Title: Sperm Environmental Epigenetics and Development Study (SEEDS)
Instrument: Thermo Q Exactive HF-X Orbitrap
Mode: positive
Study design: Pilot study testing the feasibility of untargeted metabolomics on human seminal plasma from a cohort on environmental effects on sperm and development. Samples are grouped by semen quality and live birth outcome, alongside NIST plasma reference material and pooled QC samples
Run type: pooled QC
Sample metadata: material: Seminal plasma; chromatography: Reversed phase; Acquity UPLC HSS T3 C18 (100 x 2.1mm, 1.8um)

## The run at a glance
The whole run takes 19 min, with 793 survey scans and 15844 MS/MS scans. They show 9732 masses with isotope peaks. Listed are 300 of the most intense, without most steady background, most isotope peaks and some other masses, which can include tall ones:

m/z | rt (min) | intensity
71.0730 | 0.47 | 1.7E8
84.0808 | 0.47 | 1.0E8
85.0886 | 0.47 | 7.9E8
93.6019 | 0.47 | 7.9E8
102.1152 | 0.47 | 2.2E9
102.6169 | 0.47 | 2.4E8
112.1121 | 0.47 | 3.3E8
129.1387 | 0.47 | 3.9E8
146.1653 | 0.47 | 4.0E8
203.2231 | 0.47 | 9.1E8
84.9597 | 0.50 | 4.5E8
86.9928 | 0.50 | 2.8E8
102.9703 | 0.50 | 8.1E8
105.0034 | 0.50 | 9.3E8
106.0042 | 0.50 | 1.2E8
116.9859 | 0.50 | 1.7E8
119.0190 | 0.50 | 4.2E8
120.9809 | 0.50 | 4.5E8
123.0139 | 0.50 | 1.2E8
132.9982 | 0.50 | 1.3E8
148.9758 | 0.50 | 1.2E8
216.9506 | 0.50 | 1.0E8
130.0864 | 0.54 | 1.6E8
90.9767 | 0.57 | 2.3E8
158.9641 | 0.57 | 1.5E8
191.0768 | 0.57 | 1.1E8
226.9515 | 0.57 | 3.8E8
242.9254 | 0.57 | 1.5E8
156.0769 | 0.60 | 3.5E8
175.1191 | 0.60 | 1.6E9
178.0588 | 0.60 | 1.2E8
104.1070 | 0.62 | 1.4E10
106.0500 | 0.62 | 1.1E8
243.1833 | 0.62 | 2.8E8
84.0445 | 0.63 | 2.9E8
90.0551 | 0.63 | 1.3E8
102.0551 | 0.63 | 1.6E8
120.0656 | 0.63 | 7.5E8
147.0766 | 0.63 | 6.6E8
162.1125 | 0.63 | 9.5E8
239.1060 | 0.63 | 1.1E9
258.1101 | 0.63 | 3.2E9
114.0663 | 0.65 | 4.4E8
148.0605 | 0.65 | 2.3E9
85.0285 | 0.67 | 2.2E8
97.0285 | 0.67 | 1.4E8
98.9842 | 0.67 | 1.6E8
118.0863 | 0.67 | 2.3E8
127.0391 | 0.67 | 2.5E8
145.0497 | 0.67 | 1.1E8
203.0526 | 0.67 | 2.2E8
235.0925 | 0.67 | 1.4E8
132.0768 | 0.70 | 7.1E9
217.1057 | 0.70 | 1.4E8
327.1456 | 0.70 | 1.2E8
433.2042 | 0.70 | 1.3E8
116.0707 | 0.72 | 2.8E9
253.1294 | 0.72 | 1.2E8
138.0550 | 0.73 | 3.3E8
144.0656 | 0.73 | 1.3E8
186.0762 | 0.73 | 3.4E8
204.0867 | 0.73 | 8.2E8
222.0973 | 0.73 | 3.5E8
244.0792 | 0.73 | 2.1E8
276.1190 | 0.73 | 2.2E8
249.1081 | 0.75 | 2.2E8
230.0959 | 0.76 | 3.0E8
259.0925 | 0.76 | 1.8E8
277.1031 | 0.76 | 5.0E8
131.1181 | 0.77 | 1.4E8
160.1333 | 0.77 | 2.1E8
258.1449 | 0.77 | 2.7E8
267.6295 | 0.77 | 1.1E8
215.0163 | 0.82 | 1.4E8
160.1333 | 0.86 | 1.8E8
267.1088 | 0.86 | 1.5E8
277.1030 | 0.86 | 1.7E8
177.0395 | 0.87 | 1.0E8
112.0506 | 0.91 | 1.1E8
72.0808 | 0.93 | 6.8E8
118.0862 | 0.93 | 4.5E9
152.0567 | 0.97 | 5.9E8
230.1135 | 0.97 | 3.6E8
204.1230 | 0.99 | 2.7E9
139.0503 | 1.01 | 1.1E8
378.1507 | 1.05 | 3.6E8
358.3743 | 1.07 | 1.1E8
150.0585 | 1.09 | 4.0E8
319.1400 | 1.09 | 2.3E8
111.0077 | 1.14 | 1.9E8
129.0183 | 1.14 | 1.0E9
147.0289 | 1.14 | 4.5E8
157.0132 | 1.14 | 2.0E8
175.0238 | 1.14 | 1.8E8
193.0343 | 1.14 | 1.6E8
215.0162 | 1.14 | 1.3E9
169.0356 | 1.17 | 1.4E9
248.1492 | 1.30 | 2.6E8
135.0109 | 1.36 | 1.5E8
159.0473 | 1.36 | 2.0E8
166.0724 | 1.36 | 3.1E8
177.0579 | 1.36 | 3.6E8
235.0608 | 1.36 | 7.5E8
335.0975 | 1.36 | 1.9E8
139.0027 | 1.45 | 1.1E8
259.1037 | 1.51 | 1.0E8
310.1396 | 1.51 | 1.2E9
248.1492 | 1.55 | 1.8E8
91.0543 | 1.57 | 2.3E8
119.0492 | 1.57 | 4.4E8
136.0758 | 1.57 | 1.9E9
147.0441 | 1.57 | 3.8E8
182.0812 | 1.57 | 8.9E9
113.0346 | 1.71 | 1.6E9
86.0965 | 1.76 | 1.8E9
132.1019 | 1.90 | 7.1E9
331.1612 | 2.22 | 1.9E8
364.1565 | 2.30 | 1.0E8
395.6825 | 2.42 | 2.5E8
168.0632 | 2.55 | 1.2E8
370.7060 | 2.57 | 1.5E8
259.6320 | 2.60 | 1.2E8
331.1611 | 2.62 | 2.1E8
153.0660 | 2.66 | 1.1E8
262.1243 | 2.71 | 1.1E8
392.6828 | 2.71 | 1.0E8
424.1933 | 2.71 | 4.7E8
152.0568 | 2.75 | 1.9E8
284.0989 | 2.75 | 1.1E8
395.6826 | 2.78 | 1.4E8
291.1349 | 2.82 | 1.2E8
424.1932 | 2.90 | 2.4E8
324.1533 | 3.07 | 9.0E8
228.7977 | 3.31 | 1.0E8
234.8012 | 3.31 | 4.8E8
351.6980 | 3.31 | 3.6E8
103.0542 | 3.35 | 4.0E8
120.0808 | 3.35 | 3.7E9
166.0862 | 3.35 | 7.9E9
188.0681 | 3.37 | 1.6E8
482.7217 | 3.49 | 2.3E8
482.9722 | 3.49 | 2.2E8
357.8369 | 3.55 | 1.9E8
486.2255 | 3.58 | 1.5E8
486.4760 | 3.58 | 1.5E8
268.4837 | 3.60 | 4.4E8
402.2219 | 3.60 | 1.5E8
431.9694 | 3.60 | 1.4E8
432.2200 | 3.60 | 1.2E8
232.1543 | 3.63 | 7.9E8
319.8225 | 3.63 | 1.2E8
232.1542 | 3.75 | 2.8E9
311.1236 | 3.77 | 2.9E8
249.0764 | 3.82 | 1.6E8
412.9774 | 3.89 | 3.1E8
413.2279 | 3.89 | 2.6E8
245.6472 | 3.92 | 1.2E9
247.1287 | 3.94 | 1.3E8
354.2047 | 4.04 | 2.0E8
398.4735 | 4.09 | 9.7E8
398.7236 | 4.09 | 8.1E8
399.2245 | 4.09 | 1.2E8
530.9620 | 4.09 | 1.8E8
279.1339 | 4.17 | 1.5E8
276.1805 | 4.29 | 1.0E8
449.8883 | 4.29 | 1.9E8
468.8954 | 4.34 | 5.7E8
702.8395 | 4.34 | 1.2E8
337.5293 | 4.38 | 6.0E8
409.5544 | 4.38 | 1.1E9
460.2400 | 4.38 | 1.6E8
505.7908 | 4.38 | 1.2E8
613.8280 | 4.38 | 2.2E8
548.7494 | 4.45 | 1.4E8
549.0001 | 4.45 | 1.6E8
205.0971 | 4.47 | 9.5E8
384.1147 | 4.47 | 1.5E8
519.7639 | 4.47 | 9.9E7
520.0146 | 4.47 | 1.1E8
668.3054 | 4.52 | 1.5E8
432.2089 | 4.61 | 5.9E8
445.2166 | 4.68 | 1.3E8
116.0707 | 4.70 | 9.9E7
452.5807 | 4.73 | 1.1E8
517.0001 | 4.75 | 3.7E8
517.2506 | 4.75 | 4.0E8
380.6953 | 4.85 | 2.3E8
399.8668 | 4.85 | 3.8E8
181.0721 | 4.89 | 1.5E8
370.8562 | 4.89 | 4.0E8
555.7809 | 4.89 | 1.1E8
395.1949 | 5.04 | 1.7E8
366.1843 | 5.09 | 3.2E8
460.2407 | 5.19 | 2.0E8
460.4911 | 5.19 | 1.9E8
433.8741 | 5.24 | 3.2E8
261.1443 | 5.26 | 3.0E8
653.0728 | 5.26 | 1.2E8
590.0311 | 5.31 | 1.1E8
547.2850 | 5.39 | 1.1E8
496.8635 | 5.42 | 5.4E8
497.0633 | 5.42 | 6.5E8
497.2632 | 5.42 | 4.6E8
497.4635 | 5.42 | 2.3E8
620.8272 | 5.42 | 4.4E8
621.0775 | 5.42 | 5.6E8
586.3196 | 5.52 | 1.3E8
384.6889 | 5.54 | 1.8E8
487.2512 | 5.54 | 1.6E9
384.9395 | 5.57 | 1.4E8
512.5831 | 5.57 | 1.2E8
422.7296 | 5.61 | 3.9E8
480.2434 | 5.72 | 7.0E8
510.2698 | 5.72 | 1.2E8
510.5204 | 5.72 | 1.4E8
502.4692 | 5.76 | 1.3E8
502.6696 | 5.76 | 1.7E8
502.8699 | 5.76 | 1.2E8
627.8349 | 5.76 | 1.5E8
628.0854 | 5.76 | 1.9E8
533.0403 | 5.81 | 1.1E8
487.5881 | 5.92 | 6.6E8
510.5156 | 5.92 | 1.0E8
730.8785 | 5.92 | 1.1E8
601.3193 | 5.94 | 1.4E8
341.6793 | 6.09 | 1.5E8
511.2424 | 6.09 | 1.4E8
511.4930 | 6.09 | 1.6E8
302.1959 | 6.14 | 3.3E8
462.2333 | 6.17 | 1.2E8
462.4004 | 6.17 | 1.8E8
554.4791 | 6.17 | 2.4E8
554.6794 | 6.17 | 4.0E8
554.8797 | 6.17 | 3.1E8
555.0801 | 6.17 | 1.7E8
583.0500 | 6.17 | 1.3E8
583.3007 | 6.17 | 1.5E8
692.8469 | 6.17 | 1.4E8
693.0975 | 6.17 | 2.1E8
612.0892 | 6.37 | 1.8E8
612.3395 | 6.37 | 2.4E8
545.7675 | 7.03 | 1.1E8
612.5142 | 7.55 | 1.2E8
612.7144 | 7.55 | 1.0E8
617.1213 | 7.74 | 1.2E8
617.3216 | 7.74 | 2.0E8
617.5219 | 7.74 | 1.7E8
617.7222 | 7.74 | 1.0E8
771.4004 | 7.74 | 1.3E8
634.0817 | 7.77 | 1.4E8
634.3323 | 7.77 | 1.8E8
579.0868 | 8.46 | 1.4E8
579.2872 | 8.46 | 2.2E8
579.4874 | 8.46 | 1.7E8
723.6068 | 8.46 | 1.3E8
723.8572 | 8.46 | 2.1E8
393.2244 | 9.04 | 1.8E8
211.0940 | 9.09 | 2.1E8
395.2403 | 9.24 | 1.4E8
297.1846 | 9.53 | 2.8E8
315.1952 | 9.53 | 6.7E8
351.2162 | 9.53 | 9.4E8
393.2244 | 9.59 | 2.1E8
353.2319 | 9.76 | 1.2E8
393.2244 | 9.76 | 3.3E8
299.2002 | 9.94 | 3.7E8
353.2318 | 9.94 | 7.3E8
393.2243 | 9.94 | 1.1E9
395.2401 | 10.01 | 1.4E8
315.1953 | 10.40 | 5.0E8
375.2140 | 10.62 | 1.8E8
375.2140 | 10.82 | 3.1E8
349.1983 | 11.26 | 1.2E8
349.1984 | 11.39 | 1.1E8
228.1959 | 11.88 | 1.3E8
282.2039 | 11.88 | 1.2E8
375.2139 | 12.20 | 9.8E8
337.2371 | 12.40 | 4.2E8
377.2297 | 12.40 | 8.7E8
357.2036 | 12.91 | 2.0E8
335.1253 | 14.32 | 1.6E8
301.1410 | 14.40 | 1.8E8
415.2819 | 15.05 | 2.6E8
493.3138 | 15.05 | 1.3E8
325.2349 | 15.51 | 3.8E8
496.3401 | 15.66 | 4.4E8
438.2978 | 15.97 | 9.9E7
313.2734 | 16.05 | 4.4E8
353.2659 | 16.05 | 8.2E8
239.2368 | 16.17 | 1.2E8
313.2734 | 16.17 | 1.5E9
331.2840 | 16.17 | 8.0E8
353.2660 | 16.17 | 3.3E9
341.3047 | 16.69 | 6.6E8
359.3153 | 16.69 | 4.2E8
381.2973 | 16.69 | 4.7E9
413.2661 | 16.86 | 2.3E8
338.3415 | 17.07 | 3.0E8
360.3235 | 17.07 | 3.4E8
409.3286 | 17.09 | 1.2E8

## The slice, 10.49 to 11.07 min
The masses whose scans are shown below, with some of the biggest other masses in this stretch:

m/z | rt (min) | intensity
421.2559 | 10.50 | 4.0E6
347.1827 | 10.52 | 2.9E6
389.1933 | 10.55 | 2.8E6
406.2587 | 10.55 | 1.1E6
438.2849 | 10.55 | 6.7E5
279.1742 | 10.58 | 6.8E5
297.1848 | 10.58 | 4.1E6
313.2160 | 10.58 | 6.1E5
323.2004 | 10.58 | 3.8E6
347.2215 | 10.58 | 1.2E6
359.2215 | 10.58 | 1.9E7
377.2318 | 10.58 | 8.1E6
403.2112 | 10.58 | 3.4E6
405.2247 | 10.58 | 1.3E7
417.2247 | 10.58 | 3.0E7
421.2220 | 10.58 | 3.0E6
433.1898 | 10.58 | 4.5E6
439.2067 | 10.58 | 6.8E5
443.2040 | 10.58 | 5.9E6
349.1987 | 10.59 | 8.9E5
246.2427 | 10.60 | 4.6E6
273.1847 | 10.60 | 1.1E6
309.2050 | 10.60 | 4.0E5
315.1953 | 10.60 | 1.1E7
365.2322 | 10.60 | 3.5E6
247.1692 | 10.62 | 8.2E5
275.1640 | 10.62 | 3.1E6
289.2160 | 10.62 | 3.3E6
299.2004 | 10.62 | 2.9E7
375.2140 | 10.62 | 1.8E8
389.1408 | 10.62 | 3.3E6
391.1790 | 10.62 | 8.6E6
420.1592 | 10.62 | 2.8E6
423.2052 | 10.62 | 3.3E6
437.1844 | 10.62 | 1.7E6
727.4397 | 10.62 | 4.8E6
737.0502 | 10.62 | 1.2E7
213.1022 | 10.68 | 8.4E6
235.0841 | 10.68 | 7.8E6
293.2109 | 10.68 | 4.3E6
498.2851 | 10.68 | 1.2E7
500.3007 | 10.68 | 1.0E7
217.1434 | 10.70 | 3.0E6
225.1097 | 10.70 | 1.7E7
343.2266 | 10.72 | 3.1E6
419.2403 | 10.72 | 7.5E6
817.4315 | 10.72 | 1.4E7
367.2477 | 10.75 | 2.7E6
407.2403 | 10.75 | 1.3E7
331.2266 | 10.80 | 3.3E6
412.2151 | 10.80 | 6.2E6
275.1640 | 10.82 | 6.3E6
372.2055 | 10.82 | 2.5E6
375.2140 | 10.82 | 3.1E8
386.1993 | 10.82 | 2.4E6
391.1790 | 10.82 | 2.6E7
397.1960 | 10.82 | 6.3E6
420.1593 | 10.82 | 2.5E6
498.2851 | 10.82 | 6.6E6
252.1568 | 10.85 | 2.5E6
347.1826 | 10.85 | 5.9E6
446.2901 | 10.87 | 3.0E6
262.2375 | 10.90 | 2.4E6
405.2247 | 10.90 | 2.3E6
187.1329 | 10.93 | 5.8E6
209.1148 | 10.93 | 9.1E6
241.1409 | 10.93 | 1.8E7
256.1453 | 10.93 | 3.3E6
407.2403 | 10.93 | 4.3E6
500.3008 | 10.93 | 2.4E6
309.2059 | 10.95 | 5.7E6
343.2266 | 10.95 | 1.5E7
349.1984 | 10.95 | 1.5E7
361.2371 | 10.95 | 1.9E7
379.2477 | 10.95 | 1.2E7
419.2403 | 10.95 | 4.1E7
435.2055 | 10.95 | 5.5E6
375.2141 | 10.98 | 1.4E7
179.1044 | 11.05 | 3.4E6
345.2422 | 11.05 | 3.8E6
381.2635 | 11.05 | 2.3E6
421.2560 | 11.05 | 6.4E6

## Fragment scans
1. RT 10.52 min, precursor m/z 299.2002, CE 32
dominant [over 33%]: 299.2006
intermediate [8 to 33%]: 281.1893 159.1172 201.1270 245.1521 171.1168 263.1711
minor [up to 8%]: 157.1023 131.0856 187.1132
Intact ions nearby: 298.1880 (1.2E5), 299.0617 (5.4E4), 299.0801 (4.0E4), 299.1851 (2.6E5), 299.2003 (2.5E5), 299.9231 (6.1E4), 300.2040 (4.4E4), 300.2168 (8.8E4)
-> Ion formula C20H27O2+; adduct and structure open.
Assigned peaks:
131.0856 C10H11+
157.1023 C12H13+
159.1172 C12H15+
171.1168 C13H15+
201.1270 C14H17O+ (C6H10O lost)
281.1893 C20H25O+ (H2O lost)
299.2006 precursor

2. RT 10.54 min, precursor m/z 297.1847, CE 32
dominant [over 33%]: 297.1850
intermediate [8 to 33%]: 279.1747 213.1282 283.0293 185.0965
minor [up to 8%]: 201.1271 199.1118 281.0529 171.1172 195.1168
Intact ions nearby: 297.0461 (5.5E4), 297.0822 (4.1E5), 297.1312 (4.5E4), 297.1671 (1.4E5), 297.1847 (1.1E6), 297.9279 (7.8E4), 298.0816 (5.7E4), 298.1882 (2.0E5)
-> Ion formula C20H25O2+; adduct and structure open.
Assigned peaks:
171.1172 C13H15+
185.0965 C13H13O+
195.1168 C15H15+
199.1118 C14H15O+ (C6H10O lost)
201.1271 C14H17O+ (C6H8O lost)
213.1282 C15H17O+ (C5H8O lost)
279.1747 C20H23O+ (H2O lost)
297.1850 precursor

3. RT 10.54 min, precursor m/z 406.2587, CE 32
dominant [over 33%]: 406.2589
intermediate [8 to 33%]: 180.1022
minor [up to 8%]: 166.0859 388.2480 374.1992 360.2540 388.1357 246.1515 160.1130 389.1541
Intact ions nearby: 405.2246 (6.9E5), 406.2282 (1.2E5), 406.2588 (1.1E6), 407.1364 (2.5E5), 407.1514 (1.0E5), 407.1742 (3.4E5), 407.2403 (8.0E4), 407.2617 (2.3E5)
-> Tentative composition C23H36NO5+.
Assigned peaks:
160.1130 C11H14N+
166.0859 C9H12NO2+
180.1022 C10H14NO2+
360.2540 C22H34NO3+ (CH2O2 lost)
388.2480 C23H34NO4+ (H2O lost)
406.2589 precursor

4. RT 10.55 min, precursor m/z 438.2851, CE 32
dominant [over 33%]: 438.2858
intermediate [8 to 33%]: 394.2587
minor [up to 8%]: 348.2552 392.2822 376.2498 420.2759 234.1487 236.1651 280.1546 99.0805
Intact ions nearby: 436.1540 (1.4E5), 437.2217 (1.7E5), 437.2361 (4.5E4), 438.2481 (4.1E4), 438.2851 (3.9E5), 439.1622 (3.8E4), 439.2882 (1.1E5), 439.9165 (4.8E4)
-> Ion formula C24H40NO6+; adduct and structure open. Class: Carboxylic acids and derivatives.
Assigned peaks:
99.0805 C6H11O+
234.1487 C14H20NO2+
236.1651 C14H22NO2+
280.1546 C15H22NO4+
376.2498 C22H34NO4+ (C2H6O2 lost)
394.2587 C22H36NO5+ (C2H4O lost)
420.2759 C24H38NO5+ (H2O lost)
438.2858 precursor

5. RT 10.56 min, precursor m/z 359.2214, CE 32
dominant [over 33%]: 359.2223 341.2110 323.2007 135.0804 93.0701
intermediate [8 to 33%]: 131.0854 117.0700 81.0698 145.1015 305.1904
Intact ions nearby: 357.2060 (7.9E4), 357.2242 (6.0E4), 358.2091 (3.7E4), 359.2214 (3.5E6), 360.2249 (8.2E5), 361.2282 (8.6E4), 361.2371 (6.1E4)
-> Ion formula C22H31O4+; adduct and structure open.
Assigned peaks:
81.0698 C6H9+
93.0701 C7H9+
117.0700 C9H9+
131.0854 C10H11+
135.0804 C9H11O+
145.1015 C11H13+
305.1904 C22H25O+ (3 H2O lost)
323.2007 C22H27O2+ (2 H2O lost)
341.2110 C22H29O3+ (H2O lost)
359.2223 precursor

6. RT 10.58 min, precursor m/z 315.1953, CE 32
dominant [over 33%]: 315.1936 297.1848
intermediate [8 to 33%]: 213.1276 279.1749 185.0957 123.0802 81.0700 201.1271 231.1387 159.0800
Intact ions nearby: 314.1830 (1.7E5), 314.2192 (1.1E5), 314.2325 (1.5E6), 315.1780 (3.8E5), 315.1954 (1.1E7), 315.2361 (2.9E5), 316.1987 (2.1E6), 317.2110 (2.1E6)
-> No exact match. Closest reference: prostaglandin J2, CCCCCC(O)C=CC1=C(C=CCCCCC(=O)O)CCC1=O ([M+H-H2O]+ 317.2111), shifted by -2.0157 (-H2). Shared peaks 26, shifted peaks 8. That gives C20H27O3+. The scaffold is a hypothesis.
Assigned peaks:
81.0700 C6H9+
159.0800 C11H11O+
185.0957 C13H13O+
201.1271 C14H17O+
213.1276 C15H17O+
279.1749 C20H23O+ (2 H2O lost)
297.1848 C20H25O2+ (H2O lost)
315.1936 precursor

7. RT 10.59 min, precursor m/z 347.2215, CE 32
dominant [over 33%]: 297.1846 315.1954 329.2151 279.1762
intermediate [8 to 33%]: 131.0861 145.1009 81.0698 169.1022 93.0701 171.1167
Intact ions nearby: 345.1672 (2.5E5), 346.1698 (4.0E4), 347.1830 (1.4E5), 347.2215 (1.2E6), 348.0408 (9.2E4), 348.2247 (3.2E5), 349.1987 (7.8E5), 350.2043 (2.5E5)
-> Ion formula C21H31O4+; adduct and structure open.
Assigned peaks:
81.0698 C6H9+
93.0701 C7H9+
131.0861 C10H11+
145.1009 C11H13+
169.1022 C13H13+
171.1167 C13H15+
297.1846 C20H25O2+
315.1954 C20H27O3+ (CH4O lost)

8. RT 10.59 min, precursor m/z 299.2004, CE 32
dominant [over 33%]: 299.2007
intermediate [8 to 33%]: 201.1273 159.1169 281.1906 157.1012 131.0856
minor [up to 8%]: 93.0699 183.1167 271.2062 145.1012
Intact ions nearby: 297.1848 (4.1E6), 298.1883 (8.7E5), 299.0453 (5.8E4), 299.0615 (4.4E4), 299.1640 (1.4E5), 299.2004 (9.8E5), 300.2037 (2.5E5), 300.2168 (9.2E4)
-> Ion formula C20H27O2+; adduct and structure open.
Assigned peaks:
93.0699 C7H9+
131.0856 C10H11+
145.1012 C11H13+
157.1012 C12H13+
159.1169 C12H15+
183.1167 C14H15+
201.1273 C14H17O+ (C6H10O lost)
271.2062 C19H27O+ (CO lost)
281.1906 C20H25O+ (H2O lost)
299.2007 precursor

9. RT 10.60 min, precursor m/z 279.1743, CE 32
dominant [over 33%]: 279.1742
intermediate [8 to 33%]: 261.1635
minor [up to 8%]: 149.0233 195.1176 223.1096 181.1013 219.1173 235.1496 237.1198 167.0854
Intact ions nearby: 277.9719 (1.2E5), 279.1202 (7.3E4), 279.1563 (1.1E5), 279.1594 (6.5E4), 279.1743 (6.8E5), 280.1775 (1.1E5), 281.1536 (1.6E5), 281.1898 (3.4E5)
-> Tentatively the lipid FA 20:8 (C20H24O2, [M+H-H2O]+).
Assigned peaks:
167.0854 C13H11+
181.1013 C14H13+ (C6H10O lost)
195.1176 C15H15+ (C5H8O lost)
219.1173 C17H15+ (C3H8O lost)
261.1635 C20H21+ (H2O lost)
279.1742 precursor

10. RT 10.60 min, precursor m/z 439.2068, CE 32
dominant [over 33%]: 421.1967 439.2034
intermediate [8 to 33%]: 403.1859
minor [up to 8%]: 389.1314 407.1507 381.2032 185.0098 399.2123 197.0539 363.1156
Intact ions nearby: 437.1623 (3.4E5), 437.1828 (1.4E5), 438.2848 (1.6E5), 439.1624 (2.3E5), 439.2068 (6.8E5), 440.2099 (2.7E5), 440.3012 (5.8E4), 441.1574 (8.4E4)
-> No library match. Formula: undetermined. Neutral losses: H2O to 421.1967, 2 H2O to 403.1859.

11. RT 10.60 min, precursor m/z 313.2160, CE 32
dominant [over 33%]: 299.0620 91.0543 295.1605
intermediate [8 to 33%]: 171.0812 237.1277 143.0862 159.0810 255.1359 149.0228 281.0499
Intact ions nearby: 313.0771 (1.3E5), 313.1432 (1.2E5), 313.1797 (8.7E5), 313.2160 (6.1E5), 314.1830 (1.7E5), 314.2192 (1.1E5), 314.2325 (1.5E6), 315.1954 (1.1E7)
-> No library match. Formula: undetermined. Fragments with one fitting formula: 143.0862 C11H11+, 91.0543 C7H7+. Commonly read as 91.0543 (benzyl or tropylium), though other structures fit. The spectrum may be mixed.

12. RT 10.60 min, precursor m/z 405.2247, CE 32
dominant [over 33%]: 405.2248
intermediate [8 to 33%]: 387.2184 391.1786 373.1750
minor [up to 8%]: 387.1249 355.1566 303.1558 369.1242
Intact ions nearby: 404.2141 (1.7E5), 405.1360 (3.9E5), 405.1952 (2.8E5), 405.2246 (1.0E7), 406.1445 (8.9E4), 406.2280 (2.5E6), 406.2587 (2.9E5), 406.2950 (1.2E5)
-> Tentative composition C21H34NaO6+. A better scan would help confirm this.

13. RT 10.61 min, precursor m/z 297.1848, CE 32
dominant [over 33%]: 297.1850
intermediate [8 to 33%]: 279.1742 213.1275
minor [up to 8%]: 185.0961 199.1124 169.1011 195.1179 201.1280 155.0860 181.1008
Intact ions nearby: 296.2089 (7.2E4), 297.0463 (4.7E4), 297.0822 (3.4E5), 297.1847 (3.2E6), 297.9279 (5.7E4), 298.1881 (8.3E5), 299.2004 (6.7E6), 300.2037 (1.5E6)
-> Ion formula C20H25O2+; adduct and structure open.
Assigned peaks:
155.0860 C12H11+
169.1011 C13H13+
181.1008 C14H13+
185.0961 C13H13O+
195.1179 C15H15+
199.1124 C14H15O+ (C6H10O lost)
201.1280 C14H17O+ (C6H8O lost)
213.1275 C15H17O+ (C5H8O lost)
279.1742 C20H23O+ (H2O lost)
297.1850 precursor

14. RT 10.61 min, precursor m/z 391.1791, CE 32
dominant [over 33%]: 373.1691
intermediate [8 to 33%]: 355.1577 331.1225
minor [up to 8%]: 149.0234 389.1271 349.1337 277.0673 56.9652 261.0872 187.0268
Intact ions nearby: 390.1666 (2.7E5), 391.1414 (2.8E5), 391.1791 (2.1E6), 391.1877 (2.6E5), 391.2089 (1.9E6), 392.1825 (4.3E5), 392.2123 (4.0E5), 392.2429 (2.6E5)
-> Likely metal adduct ion. The spectrum may be mixed.

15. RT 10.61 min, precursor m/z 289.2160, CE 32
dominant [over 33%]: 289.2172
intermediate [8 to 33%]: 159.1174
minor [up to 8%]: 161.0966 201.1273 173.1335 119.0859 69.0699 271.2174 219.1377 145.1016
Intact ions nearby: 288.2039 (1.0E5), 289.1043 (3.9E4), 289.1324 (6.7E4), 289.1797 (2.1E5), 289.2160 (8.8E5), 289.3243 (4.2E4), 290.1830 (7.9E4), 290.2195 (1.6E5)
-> Ion formula C19H29O2+; adduct and structure open.
Assigned peaks:
69.0699 C5H9+
119.0859 C9H11+
145.1016 C11H13+
159.1174 C12H15+
161.0966 C11H13O+
173.1335 C13H17+
201.1273 C14H17O+ (C5H12O lost)
219.1377 C14H19O2+ (C5H10 lost)
289.2172 precursor

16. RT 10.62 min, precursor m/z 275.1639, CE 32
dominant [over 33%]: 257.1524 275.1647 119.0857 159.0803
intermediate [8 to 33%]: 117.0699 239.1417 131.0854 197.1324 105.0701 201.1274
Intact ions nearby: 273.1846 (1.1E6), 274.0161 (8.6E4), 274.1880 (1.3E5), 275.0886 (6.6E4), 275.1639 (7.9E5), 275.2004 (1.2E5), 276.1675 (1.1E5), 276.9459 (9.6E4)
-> Ion formula C17H23O3+; adduct and structure open.
Assigned peaks:
105.0701 C8H9+
117.0699 C9H9+
119.0857 C9H11+
131.0854 C10H11+
159.0803 C11H11O+
197.1324 C15H17+ (C2H6O3 lost)
201.1274 C14H17O+ (C3H6O2 lost)
275.1647 precursor

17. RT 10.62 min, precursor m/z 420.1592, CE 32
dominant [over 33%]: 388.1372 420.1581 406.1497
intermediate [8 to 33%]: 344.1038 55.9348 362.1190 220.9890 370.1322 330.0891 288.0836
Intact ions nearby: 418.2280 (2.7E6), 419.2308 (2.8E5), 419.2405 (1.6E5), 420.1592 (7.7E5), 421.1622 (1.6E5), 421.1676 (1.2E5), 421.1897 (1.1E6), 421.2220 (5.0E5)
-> Likely iron adduct ion: FeC18H35NO4Cl+. A better scan would help confirm this.

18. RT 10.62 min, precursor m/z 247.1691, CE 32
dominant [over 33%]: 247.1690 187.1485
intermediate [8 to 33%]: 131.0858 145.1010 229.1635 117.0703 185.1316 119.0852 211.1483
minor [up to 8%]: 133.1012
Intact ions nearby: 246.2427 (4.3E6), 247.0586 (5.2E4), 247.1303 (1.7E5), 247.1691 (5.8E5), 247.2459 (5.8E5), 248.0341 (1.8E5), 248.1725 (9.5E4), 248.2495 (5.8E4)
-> Ion formula C16H23O2+; adduct and structure open.
Assigned peaks:
117.0703 C9H9+
119.0852 C9H11+
131.0858 C10H11+
133.1012 C10H13+
145.1010 C11H13+
187.1485 C14H19+ (C2H4O2 lost)
211.1483 C16H19+ (2 H2O lost)
247.1690 precursor

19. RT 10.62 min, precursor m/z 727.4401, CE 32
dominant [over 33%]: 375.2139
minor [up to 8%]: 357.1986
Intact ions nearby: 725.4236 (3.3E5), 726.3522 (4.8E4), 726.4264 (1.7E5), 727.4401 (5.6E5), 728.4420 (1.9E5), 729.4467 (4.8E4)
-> Tentative composition C40H64NaO10+. A better scan would help confirm this.
Assigned peaks:
375.2139 C20H32NaO5+

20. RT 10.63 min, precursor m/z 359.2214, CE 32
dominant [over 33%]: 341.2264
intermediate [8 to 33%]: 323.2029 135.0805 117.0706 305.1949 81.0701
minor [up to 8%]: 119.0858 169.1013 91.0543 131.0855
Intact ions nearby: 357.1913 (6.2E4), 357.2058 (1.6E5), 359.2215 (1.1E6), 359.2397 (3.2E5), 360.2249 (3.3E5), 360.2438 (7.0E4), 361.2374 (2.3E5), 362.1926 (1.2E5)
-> Ion formula C22H31O4+; adduct and structure open. A better scan would help confirm this.

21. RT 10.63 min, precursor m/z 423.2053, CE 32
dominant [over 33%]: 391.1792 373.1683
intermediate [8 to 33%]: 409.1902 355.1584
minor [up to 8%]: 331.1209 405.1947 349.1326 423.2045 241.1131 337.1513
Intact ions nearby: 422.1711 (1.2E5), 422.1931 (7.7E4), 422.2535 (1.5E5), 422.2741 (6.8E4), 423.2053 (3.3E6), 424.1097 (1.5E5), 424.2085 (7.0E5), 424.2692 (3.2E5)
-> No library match. Tentative formulas, best first: C19H35O8S+ 0.19. Neutral losses: CH4O to 391.1792.

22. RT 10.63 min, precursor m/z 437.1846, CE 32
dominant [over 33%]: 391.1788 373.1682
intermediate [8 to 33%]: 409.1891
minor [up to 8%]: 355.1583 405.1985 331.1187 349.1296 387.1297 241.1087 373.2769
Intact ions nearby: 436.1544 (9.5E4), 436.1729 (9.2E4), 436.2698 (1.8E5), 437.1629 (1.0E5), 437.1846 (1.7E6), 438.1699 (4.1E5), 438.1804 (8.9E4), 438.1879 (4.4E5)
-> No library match. Formula: undetermined. Neutral losses: CO to 409.1891, CH2O2 to 391.1788, CH2O2 + H2O to 373.1682.

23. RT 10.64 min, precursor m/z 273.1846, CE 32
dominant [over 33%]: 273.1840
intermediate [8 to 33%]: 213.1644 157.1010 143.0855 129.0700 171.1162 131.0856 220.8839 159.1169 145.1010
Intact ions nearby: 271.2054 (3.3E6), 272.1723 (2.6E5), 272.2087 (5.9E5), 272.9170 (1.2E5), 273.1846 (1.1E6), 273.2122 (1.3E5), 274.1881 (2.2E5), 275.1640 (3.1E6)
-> Ion formula C18H25O2+; adduct and structure open.
Assigned peaks:
129.0700 C10H9+
131.0856 C10H11+
143.0855 C11H11+
145.1010 C11H13+
157.1010 C12H13+
159.1169 C12H15+
171.1162 C13H15+
213.1644 C16H21+ (C2H4O2 lost)
273.1840 precursor

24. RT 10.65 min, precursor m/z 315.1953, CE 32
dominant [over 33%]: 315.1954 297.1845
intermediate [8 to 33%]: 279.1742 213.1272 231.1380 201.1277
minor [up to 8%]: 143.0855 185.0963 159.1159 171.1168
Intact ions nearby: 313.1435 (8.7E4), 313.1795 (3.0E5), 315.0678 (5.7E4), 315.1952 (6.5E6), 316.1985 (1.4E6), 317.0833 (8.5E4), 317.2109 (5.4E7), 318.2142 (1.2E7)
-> Ion formula C20H27O3+; adduct and structure open.
Assigned peaks:
143.0855 C11H11+
171.1168 C13H15+
185.0963 C13H13O+
201.1277 C14H17O+
213.1272 C15H17O+
231.1380 C15H19O2+ (C5H8O lost)
279.1742 C20H23O+ (2 H2O lost)
297.1845 C20H25O2+ (H2O lost)
315.1954 precursor

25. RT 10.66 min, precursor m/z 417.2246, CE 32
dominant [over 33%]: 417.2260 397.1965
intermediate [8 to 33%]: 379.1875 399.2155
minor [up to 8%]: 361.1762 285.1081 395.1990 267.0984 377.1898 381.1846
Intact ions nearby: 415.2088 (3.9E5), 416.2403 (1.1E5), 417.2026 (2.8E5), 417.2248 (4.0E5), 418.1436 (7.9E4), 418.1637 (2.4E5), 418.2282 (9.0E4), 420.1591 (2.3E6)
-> Ion C22H34NaO6+, likely [M+Na]+ of C22H34O6; structure open.

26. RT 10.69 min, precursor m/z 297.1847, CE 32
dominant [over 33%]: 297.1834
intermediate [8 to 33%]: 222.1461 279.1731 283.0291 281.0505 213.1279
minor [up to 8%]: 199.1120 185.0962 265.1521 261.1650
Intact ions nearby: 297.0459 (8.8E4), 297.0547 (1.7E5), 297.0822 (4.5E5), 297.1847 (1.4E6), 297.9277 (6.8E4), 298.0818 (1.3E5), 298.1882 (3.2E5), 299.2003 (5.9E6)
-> Tentative composition C20H25O2+. A better scan would help confirm this.

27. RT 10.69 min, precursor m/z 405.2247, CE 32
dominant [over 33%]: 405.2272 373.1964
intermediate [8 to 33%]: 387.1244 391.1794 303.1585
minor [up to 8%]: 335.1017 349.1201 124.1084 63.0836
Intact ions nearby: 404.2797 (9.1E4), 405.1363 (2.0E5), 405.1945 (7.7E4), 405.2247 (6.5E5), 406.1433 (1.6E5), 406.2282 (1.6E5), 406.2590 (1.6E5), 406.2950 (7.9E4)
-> Tentative composition C21H34NaO6+. A better scan would help confirm this.

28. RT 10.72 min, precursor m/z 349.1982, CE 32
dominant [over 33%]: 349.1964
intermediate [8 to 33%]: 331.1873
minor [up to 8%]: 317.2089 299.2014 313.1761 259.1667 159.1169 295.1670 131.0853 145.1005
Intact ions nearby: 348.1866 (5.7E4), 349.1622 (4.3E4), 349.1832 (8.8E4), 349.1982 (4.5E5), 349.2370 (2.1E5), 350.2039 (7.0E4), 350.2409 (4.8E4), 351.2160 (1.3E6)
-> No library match. Formula: undetermined. Neutral losses: H2O to 331.1873, 3 H2O to 295.1670. Fragments with one fitting formula: 159.1169 C12H15+, 131.0853 C10H11+.

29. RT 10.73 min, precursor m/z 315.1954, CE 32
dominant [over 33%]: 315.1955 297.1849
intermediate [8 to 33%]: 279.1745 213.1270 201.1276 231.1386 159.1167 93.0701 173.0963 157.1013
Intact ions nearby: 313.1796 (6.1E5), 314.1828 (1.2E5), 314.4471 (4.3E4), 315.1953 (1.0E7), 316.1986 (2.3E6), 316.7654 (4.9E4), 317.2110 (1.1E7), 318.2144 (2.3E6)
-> Ion formula C20H27O3+; adduct and structure open.
Assigned peaks:
93.0701 C7H9+
157.1013 C12H13+
159.1167 C12H15+
173.0963 C12H13O+
201.1276 C14H17O+
213.1270 C15H17O+
231.1386 C15H19O2+ (C5H8O lost)
279.1745 C20H23O+ (2 H2O lost)
297.1849 C20H25O2+ (H2O lost)
315.1955 precursor

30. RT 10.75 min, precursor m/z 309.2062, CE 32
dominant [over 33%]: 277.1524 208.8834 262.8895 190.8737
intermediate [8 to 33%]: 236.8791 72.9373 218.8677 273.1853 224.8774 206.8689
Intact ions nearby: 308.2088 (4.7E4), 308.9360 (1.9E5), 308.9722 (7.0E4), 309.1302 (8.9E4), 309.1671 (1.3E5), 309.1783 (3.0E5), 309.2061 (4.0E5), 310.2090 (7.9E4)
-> Ion formula C18H29O4+; adduct and structure open. A better scan would help confirm this. The spectrum may be mixed.

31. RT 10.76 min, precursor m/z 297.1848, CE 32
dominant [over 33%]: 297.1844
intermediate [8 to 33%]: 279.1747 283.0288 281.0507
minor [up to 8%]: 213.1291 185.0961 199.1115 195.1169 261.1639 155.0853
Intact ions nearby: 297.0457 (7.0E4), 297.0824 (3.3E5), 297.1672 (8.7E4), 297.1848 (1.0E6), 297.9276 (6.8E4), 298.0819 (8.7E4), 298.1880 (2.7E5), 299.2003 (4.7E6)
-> Ion formula C20H25O2+; adduct and structure open.
Assigned peaks:
155.0853 C12H11+
185.0961 C13H13O+
195.1169 C15H15+
199.1115 C14H15O+ (C6H10O lost)
261.1639 C20H21+ (2 H2O lost)
279.1747 C20H23O+ (H2O lost)
297.1844 precursor

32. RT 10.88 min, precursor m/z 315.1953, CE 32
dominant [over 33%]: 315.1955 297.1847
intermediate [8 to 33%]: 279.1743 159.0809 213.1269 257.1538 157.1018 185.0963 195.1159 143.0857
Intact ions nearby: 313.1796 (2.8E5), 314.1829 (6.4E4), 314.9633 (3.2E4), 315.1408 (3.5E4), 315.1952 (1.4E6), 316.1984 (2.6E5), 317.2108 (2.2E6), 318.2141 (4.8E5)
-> Ion formula C20H27O3+; adduct and structure open.
Assigned peaks:
143.0857 C11H11+
157.1018 C12H13+
159.0809 C11H11O+
185.0963 C13H13O+
213.1269 C15H17O+
257.1538 C17H21O2+ (C3H6O lost)
279.1743 C20H23O+ (2 H2O lost)
297.1847 C20H25O2+ (H2O lost)
315.1955 precursor

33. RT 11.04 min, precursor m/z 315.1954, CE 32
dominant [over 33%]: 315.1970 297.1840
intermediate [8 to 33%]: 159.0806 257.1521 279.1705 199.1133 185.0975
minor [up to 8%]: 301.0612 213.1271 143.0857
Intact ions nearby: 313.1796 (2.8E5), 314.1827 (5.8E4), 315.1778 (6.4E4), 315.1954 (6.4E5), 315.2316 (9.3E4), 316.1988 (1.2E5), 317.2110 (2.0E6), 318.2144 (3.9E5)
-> Ion formula C20H27O3+; adduct and structure open.
Assigned peaks:
143.0857 C11H11+
159.0806 C11H11O+
213.1271 C15H17O+
297.1840 C20H25O2+ (H2O lost)
315.1970 precursor
Possible structures for C20H28O4 [M+H-H2O]+ (probability):
15% PGB3 (LMFA03010141), CCC=CCC(O)C=CC1=C(CC=CCCCC(=O)O)C(=O)CC1
85% not listed

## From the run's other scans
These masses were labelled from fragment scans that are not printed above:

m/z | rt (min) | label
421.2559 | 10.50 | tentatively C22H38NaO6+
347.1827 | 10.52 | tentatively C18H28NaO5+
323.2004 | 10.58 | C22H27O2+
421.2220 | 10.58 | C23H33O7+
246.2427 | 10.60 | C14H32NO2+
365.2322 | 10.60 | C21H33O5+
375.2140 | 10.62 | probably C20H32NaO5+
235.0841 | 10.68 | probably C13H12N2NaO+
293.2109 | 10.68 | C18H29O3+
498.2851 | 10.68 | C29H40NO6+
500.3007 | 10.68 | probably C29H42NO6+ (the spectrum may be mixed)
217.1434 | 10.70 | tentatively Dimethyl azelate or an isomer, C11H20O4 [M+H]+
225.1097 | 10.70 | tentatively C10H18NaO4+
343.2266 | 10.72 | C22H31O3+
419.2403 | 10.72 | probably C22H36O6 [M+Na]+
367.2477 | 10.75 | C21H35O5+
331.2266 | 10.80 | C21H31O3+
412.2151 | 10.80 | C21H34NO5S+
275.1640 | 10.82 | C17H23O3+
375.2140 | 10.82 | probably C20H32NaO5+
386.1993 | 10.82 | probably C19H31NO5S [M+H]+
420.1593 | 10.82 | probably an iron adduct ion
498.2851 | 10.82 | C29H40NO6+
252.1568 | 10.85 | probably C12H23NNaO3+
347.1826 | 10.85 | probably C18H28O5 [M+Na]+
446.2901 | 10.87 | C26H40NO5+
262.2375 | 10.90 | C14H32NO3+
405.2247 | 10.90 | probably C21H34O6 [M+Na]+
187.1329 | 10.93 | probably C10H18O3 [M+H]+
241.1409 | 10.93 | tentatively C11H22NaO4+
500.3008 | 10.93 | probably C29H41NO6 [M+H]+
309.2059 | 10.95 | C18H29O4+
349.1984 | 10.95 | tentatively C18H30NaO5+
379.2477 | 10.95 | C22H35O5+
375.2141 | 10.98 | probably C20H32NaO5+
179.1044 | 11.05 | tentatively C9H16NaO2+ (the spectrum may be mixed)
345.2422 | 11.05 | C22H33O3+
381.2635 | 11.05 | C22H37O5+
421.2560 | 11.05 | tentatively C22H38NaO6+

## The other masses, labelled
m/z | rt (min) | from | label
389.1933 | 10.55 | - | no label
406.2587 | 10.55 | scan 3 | tentatively C23H36NO5+
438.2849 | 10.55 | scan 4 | C24H40NO6+
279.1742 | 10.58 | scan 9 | tentatively FA 20:8, C20H24O2 [M+H-H2O]+
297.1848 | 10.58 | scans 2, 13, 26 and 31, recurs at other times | C20H25O2+ (perhaps background, or a peak's tail)
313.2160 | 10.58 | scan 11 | no label
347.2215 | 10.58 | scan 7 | C21H31O4+
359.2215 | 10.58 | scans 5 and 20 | C22H31O4+
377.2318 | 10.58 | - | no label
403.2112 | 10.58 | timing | probably [M+H-H2O]+ of the molecule that gives 421.2220 (C23H32O7)
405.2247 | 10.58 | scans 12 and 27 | tentatively C21H34NaO6+
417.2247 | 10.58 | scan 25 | probably C22H34O6 [M+Na]+
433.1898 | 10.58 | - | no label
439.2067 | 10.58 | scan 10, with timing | probably [M+2Na-H]+ of the molecule that gives 417.2247 (C22H34O6)
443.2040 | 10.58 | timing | probably [M+Na]+ of the molecule that gives 421.2220 (C23H32O7)
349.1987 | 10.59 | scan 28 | no label
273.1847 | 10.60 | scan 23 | C18H25O2+
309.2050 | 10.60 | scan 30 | probably C18H29O4+ (the spectrum may be mixed)
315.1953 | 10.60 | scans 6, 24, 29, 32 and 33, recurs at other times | C20H27O3+ (perhaps background, or a peak's tail)
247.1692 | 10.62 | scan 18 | C16H23O2+
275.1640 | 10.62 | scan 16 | C17H23O3+
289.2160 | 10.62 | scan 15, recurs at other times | C19H29O2+ (perhaps background, or a peak's tail)
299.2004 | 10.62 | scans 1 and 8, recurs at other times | C20H27O2+ (perhaps background, or a peak's tail)
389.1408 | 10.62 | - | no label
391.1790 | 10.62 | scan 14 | probably a metal adduct ion
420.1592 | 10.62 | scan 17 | probably an iron adduct ion
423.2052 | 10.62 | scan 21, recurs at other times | no label (perhaps background, or a peak's tail)
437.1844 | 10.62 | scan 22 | no label
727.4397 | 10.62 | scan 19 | tentatively C40H64NaO10+
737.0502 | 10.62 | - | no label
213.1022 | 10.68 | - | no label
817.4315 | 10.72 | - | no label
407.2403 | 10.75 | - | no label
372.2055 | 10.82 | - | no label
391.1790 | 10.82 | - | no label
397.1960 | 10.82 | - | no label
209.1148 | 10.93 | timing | probably [M+Na]+ of the molecule that gives 187.1329 (C10H18O3)
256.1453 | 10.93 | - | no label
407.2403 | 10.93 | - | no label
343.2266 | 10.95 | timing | probably [M+H-2H2O]+ of the molecule that gives 379.2477 (C22H34O5)
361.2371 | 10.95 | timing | probably [M+H-H2O]+ of the molecule that gives 379.2477 (C22H34O5)
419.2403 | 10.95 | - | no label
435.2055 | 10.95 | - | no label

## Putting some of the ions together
- At 10.58 min, 2 masses probably come from one molecule, C22H34O6: 417.2247 [M+Na]+ and 439.2067 [M+2Na-H]+.
- At 10.58 min, 3 masses probably come from one molecule, C23H32O7: 421.2220 [M+H]+, 443.2040 [M+Na]+ and 403.2112 [M+H-H2O]+.
- At 10.93 min, 2 masses probably come from one molecule, C10H18O3: 187.1329 [M+H]+ and 209.1148 [M+Na]+.
- At 10.95 min, 3 masses probably come from one molecule, C22H34O5: 379.2477 [M+H]+, 361.2371 [M+H-H2O]+ and 343.2266 [M+H-2H2O]+.